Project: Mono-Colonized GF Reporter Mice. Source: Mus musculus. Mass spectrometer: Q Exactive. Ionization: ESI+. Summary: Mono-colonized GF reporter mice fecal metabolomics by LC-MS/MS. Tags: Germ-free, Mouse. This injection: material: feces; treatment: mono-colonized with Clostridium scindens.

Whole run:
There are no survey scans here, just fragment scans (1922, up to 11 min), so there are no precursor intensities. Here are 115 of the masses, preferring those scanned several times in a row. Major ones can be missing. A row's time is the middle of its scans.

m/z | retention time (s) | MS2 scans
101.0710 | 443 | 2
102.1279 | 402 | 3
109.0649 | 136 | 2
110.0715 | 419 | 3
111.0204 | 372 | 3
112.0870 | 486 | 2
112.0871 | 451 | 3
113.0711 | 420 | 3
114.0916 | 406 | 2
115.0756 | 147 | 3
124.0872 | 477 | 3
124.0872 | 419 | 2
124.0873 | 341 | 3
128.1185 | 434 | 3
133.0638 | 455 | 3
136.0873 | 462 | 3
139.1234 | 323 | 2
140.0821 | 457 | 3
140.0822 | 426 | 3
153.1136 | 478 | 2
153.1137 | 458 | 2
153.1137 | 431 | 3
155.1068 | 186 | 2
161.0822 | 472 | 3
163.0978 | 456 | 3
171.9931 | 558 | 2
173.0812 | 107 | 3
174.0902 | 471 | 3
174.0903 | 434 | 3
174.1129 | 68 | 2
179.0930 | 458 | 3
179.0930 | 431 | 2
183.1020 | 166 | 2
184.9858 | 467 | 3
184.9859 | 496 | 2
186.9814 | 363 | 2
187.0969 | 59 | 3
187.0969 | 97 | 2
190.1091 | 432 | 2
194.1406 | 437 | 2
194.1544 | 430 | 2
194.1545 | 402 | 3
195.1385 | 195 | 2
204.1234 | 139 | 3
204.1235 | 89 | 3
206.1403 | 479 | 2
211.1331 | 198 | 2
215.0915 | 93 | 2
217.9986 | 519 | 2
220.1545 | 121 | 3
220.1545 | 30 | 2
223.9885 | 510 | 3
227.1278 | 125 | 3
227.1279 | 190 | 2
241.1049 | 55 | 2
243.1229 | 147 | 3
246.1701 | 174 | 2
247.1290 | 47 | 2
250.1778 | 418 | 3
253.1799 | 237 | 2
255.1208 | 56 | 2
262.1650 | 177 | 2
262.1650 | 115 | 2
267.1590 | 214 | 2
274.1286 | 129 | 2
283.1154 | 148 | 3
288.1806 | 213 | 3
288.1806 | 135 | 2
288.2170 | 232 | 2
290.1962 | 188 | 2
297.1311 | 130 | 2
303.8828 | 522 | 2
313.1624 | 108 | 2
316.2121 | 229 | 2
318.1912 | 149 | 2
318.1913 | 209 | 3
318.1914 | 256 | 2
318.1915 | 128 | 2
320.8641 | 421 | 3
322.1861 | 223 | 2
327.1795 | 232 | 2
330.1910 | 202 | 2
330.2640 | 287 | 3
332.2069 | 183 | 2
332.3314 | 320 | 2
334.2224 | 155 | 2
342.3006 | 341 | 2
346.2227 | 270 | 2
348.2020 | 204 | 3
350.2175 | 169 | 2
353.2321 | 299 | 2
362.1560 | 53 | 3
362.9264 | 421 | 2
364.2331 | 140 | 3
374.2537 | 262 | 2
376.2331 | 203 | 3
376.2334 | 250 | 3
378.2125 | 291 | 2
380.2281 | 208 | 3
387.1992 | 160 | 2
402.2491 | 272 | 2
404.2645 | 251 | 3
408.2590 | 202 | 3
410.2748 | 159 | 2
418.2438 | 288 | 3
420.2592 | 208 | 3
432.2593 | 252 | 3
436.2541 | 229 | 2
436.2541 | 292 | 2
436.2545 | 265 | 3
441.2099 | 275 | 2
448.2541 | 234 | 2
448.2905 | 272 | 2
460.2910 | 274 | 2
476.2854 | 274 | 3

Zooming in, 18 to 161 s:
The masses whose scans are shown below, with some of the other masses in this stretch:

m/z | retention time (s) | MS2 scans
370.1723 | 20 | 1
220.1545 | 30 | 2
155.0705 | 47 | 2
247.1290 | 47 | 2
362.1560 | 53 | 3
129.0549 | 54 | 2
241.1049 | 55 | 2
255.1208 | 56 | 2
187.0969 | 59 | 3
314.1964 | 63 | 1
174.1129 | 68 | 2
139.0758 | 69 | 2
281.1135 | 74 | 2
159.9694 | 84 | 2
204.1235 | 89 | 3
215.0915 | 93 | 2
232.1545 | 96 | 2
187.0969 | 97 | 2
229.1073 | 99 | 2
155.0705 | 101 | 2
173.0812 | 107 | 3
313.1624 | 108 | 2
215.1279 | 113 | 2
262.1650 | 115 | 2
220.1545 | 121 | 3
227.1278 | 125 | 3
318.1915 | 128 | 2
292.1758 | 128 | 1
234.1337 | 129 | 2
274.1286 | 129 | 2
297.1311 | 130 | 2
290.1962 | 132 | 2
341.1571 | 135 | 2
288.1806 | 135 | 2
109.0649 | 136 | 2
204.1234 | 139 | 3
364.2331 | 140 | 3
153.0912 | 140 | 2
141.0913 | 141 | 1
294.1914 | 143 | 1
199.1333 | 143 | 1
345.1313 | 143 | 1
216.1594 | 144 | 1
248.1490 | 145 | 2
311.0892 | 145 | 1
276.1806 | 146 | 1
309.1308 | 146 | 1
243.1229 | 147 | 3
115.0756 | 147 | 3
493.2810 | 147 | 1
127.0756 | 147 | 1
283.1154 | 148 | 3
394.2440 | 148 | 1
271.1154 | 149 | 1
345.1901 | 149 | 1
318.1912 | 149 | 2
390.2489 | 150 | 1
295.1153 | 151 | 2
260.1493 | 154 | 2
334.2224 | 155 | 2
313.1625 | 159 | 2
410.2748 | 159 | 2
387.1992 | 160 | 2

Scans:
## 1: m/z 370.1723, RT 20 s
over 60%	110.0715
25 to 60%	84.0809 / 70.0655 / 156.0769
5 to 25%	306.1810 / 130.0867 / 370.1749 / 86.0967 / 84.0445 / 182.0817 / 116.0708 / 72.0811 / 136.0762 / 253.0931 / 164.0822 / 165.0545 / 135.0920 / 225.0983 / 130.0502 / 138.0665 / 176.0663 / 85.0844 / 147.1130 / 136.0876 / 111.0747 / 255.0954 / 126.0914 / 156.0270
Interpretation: Ion formula probably C15H24N5O6+.

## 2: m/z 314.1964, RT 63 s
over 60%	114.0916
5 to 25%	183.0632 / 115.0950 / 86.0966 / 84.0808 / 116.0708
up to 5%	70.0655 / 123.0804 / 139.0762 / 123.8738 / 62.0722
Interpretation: Ion formula probably C16H28NO5+. This spectrum alone may not be enough to confirm it.

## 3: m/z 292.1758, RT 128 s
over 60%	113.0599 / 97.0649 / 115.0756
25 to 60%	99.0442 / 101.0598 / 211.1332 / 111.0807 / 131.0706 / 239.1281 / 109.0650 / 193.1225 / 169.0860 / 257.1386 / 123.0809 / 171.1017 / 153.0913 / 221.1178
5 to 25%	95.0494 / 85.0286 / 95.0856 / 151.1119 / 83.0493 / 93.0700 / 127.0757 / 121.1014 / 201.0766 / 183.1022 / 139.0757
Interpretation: Neutral losses: H2O + NH3 to 257.1386. Assigned product ions: 113.0599 C6H9O2+, 97.0649 C6H9O+. Ion formula probably C13H26NO6+.

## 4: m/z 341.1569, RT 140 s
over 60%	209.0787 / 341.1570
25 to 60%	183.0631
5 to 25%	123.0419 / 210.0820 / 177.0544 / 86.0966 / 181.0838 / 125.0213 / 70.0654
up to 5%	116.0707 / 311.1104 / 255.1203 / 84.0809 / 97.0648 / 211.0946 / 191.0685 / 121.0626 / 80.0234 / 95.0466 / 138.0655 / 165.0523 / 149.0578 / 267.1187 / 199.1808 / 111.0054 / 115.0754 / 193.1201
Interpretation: Fragment formulas: 209.0787 C9H14NaO4+, 183.0631 C7H12NaO4+, 181.0838 C8H14NaO3+, 177.0544 C10H9O3+, 125.0213 C4H6NaO3+, 123.0419 C5H8NaO2+. C15H26NaO7+; most likely C15H26O7 as [M+Na]+. No structure assigned.

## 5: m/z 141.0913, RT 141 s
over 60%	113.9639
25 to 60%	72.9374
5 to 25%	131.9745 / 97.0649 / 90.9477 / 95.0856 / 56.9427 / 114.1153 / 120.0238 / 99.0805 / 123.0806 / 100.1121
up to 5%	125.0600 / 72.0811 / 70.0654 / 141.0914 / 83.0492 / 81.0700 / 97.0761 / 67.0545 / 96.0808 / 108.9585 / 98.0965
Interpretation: Neutral losses: CH2O2 to 95.0856. Peaks explained: 97.0649 C6H9O+, 95.0856 C7H11+. C8H13O2+; most likely C8H12O2 as [M+H]+. No structure assigned. Some main peaks are unassigned, so the spectrum may be mixed.

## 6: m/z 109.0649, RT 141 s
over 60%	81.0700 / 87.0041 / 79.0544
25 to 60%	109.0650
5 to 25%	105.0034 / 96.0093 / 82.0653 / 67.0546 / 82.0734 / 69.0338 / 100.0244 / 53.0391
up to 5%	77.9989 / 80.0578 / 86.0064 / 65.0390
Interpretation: Neutral losses: CO to 81.0700, CH2O to 79.0544. Ion formula C7H9O+; adduct and structure open. This scan alone may not settle the call.
Possible structures for C7H8O [M+H]+ (probability):
Benzyl alcohol, OCc1ccccc1 (6%)
2-propenylfuran, CC=Cc1ccco1 (4%)
something else (90%)

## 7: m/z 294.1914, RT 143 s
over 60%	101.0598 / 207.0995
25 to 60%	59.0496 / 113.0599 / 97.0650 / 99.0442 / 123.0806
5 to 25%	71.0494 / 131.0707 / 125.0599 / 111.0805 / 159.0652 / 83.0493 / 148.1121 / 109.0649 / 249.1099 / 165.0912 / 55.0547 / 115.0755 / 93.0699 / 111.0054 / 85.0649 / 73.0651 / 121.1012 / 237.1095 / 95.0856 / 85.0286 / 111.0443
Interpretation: C13H28NO6+; most likely C13H24O6 as [M+NH4]+. No structure assigned. This scan alone may not settle the call.

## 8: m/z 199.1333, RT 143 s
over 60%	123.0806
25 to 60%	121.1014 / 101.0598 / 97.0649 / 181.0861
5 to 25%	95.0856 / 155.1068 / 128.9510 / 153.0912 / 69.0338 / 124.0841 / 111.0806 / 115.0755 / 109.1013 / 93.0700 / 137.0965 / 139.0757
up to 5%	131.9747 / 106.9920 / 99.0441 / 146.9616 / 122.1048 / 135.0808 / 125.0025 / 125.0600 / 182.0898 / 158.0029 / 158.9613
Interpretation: Neutral losses: C2H6O to 153.0912. Assigned ions: 155.1068 C9H15O2+, 153.0912 C9H13O2+, 101.0598 C5H9O2+, 97.0649 C6H9O+, 95.0856 C7H11+, 69.0338 C4H5O+. C11H19O3+; most likely C11H18O3 as [M+H]+. No structure assigned.

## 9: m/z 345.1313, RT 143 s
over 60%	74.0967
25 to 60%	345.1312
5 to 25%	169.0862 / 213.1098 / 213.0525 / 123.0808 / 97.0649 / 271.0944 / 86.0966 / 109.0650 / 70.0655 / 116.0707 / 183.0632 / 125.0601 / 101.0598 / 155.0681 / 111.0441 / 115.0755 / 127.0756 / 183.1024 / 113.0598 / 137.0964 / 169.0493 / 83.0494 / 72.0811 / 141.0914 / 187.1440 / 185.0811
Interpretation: By mass alone: 109.0650 C7H9O+, 97.0649 C6H9O+, 86.0966 C5H12N+, 74.0967 C4H12N+, 70.0655 C4H8N+.

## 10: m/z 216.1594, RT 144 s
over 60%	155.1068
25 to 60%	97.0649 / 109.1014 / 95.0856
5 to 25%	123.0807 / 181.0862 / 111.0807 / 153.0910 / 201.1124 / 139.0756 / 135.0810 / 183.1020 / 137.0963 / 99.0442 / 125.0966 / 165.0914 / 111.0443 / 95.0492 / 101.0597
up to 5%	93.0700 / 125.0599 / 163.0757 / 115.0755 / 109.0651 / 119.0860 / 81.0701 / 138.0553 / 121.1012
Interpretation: Comes out with scan 8, and the two masses fit one molecule, C11H18O3, as [M+H]+ there and [M+NH4]+ here. That would make the ion C11H22NO3+.

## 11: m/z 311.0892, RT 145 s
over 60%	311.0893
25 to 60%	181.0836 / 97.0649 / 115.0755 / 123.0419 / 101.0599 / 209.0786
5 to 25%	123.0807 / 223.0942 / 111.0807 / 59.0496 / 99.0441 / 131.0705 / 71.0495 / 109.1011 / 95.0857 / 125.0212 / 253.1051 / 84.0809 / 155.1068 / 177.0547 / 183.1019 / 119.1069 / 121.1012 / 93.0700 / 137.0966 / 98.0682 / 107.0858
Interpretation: By mass alone: 115.0755 C6H11O2+, 111.0807 C7H11O+, 101.0599 C5H9O2+, 97.0649 C6H9O+, 59.0496 C3H7O+.

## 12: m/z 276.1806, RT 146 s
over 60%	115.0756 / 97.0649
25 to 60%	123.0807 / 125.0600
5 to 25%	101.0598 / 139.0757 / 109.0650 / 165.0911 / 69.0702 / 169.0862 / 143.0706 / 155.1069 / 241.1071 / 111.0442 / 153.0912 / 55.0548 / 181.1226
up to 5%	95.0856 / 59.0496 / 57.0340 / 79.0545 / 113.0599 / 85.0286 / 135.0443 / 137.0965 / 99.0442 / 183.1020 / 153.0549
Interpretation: Assigned ions: 139.0757 C8H11O2+, 125.0600 C7H9O2+, 115.0756 C6H11O2+, 109.0650 C7H9O+, 101.0598 C5H9O2+, 97.0649 C6H9O+. C13H26NO5+; most likely C13H22O5 as [M+NH4]+. No structure assigned.

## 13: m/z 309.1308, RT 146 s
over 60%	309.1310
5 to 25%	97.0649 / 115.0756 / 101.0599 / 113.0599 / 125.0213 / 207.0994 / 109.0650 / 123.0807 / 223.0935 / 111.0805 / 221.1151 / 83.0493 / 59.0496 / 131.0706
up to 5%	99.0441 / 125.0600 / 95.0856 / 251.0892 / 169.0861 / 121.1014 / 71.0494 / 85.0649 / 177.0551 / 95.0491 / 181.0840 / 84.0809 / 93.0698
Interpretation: By mass alone: 115.0756 C6H11O2+, 113.0599 C6H9O2+, 109.0650 C7H9O+, 101.0599 C5H9O2+, 97.0649 C6H9O+.

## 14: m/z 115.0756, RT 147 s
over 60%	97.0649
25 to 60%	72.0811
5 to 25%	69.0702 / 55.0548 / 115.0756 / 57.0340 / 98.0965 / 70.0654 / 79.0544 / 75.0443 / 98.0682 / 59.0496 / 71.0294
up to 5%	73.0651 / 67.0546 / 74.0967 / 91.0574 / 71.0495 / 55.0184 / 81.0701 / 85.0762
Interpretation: Neutral losses: H2O to 97.0649, 2 H2O to 79.0544, CH2O2 to 69.0702, C2H4O2 to 55.0548. By mass alone: 97.0649 C6H9O+, 70.0654 C4H8N+, 69.0702 C5H9+, 57.0340 C3H5O+, 55.0548 C4H7+.

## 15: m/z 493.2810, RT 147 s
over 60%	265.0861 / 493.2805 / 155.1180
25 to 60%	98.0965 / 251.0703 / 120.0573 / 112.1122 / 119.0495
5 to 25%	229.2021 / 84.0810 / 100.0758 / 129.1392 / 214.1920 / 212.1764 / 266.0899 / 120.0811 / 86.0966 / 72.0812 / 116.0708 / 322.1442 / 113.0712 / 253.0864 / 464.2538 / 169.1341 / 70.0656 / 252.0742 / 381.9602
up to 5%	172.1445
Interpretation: Assigned product ions: 265.0861 C17H13O3+, 251.0703 C16H11O3+, 155.1180 C8H15N2O+, 98.0965 C6H12N+. [M+H]+ of C28H36N4O4; a weak lead is O=C1C2c3cc(ccc3OC2c2ccc(O)cc2)C2CC(O)=NCCCN1CCCCNCCCN2 or something close to it. Class: 2-arylbenzofuran flavonoids.
Possible structures for C28H36N4O4 [M+H]+ (probability):
O=C1C2c3cc(ccc3OC2c2ccc(O)cc2)C2CC(O)=NCCCN1CCCCNCCCN2 (37%)
O=C1CC2NCCCCNCCCN(CCCN1)C(=O)C1c3cc2ccc3OC1c1ccc(O)cc1 (8%)
O=C1CC2NCCCNCCCCN(CCCN1)C(=O)C=Cc1ccc(O)c(c1)Oc1ccc2cc1 (8%)
O=C1CC2NCCCNCCCCN(CCCN1)C(=O)C1c3c(cccc32)OC1c1ccc(O)cc1 (6%)
something else (41%)

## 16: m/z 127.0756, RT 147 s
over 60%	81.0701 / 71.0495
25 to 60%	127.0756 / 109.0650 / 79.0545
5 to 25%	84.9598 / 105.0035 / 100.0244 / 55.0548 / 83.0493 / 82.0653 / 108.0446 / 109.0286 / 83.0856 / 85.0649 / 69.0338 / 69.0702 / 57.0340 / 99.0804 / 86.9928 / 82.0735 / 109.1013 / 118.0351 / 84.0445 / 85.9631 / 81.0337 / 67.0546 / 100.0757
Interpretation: Neutral losses: H2O to 109.0650, C2H2O to 85.0649, CO2 to 83.0856, CH2O2 to 81.0701. Fragment formulas: 109.0650 C7H9O+, 81.0701 C6H9+, 71.0495 C4H7O+. C7H11O2+; most likely C7H10O2 as [M+H]+. No structure assigned.

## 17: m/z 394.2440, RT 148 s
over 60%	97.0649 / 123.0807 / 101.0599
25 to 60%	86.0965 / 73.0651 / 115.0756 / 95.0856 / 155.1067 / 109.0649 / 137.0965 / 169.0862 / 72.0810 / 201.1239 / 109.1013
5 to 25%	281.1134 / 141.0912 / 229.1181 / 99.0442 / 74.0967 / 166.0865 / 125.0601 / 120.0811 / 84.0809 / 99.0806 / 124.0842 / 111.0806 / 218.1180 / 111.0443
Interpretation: Fragment formulas: 101.0599 C5H9O2+, 97.0649 C6H9O+, 73.0651 C4H9O+. Ion formula probably C18H36NO8+.

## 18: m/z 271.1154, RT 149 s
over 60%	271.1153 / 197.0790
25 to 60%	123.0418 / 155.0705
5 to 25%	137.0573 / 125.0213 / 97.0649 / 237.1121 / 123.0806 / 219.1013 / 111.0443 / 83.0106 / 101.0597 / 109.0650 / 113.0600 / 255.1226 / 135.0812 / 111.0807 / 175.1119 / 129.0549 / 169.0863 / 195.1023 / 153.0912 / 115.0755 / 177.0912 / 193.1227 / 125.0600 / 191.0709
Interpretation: C11H20NaO6+; most likely C11H20O6 as [M+Na]+. No structure assigned.

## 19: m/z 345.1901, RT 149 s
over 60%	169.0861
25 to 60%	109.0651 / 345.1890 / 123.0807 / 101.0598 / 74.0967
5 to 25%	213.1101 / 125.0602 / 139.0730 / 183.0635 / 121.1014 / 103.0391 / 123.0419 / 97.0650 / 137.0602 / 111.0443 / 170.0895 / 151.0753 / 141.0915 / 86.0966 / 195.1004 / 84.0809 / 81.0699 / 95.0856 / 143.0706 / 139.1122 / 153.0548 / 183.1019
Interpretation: By mass alone: 125.0602 C7H9O2+, 109.0651 C7H9O+, 103.0391 C4H7O3+, 101.0598 C5H9O2+, 74.0967 C4H12N+.

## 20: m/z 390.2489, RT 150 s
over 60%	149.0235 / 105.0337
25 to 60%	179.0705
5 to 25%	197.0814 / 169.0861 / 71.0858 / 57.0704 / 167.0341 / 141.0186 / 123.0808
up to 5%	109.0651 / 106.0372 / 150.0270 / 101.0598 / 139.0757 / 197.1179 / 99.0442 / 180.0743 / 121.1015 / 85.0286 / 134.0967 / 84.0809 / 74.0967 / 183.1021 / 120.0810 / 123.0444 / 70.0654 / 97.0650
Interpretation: Ion formula probably C19H36NO7+. This scan alone may not settle the call.

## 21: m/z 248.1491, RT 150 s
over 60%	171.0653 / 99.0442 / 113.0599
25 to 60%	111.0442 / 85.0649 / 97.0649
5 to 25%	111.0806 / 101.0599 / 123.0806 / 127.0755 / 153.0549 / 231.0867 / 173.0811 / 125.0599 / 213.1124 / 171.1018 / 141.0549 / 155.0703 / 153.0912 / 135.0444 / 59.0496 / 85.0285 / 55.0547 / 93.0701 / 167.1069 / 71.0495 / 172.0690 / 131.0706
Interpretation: Neutral losses: H2O + NH3 to 213.1124. C11H22NO5+; most likely C11H18O5 as [M+NH4]+. No structure assigned. This scan alone may not settle the call.

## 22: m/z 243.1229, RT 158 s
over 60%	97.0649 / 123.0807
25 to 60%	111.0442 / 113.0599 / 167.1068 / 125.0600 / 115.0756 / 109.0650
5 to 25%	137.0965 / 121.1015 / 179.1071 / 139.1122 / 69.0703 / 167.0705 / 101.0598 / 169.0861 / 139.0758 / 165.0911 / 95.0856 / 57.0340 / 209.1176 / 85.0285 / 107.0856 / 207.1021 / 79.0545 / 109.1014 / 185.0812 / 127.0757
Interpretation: Neutral losses: 2 H2O to 207.1021, CH2O2 + H2O to 179.1071, C6H10O4 to 97.0649. Peaks explained: 113.0599 C6H9O2+, 111.0442 C6H7O2+, 97.0649 C6H9O+. C12H19O5+; most likely C12H18O5 as [M+H]+. No structure assigned.

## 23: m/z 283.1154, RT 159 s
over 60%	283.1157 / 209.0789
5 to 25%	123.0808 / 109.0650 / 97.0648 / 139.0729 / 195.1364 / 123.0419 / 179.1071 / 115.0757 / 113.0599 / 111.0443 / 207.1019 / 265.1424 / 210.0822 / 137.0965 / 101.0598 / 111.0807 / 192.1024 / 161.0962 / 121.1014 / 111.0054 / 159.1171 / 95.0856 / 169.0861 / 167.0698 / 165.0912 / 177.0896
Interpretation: Assigned product ions: 209.0789 C9H14NaO4+, 109.0650 C7H9O+, 97.0648 C6H9O+. C12H20NaO6+; most likely C12H20O6 as [M+Na]+. No structure assigned.

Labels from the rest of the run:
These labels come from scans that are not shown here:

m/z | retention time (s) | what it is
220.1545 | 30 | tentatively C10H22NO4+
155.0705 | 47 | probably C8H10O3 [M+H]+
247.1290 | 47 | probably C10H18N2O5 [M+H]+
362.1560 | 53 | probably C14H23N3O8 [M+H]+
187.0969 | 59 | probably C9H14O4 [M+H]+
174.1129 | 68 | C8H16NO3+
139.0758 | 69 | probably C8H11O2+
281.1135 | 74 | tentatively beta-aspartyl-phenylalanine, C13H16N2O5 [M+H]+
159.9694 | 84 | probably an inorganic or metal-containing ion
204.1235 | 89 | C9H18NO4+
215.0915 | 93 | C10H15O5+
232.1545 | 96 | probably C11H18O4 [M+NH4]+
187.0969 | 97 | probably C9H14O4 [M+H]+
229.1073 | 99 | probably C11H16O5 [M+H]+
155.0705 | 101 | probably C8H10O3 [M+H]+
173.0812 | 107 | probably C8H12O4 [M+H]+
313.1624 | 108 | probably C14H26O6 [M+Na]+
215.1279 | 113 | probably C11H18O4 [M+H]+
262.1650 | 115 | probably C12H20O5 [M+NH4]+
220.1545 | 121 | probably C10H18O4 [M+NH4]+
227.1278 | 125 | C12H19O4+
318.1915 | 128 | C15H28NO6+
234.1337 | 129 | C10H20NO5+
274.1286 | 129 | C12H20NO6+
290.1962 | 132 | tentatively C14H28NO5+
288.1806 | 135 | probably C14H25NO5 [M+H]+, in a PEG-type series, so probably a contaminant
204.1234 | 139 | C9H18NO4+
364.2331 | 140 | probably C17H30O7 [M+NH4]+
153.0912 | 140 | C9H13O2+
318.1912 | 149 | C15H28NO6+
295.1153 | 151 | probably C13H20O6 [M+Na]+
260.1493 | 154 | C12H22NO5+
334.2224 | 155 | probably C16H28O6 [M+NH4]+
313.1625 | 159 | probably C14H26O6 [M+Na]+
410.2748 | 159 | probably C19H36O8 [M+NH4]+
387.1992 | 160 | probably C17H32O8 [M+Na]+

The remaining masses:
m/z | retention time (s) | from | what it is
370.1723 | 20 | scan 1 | tentatively C15H24N5O6+
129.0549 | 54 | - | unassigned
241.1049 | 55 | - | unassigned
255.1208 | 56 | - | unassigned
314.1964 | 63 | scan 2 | tentatively C16H28NO5+
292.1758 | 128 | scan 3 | tentatively C13H26NO6+
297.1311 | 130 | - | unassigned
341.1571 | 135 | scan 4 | probably C15H26O7 [M+Na]+
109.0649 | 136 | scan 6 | probably C7H9O+
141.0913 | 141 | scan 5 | probably C8H12O2 [M+H]+ (the spectrum may be mixed)
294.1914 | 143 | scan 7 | probably C13H24O6 [M+NH4]+
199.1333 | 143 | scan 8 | probably C11H18O3 [M+H]+
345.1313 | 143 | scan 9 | unassigned
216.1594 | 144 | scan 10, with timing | probably [M+NH4]+ of the molecule that gives 199.1333 (C11H18O3)
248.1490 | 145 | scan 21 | probably C11H18O5 [M+NH4]+
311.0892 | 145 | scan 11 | unassigned
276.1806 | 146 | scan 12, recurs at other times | probably C13H22O5 [M+NH4]+ (perhaps background, or a peak's tail)
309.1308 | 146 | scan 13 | unassigned
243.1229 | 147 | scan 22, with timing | probably [M+H-H2O]+ of the molecule that gives 283.1154 (C12H20O6)
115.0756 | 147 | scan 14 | unassigned
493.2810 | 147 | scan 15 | tentatively O=C1C2c3cc(ccc3OC2c2ccc(O)cc2)C2CC(O)=NCCCN1CCCCNCCCN2 or an isomer, C28H36N4O4 [M+H]+
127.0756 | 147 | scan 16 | probably C7H10O2 [M+H]+
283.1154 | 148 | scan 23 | probably C12H20O6 [M+Na]+
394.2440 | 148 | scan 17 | tentatively C18H36NO8+, in a PEG-type series, so probably a contaminant
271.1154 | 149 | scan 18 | probably C11H20O6 [M+Na]+
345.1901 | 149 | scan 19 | unassigned
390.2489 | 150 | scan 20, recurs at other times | tentatively C19H36NO7+ (perhaps background, or a peak's tail)

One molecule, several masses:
- At 143 s, 2 masses probably come from one molecule, C11H18O3: 199.1333 [M+H]+ and 216.1594 [M+NH4]+.
- At 148 s, 2 masses probably come from one molecule, C12H20O6: 283.1154 [M+Na]+ and 243.1229 [M+H-H2O]+.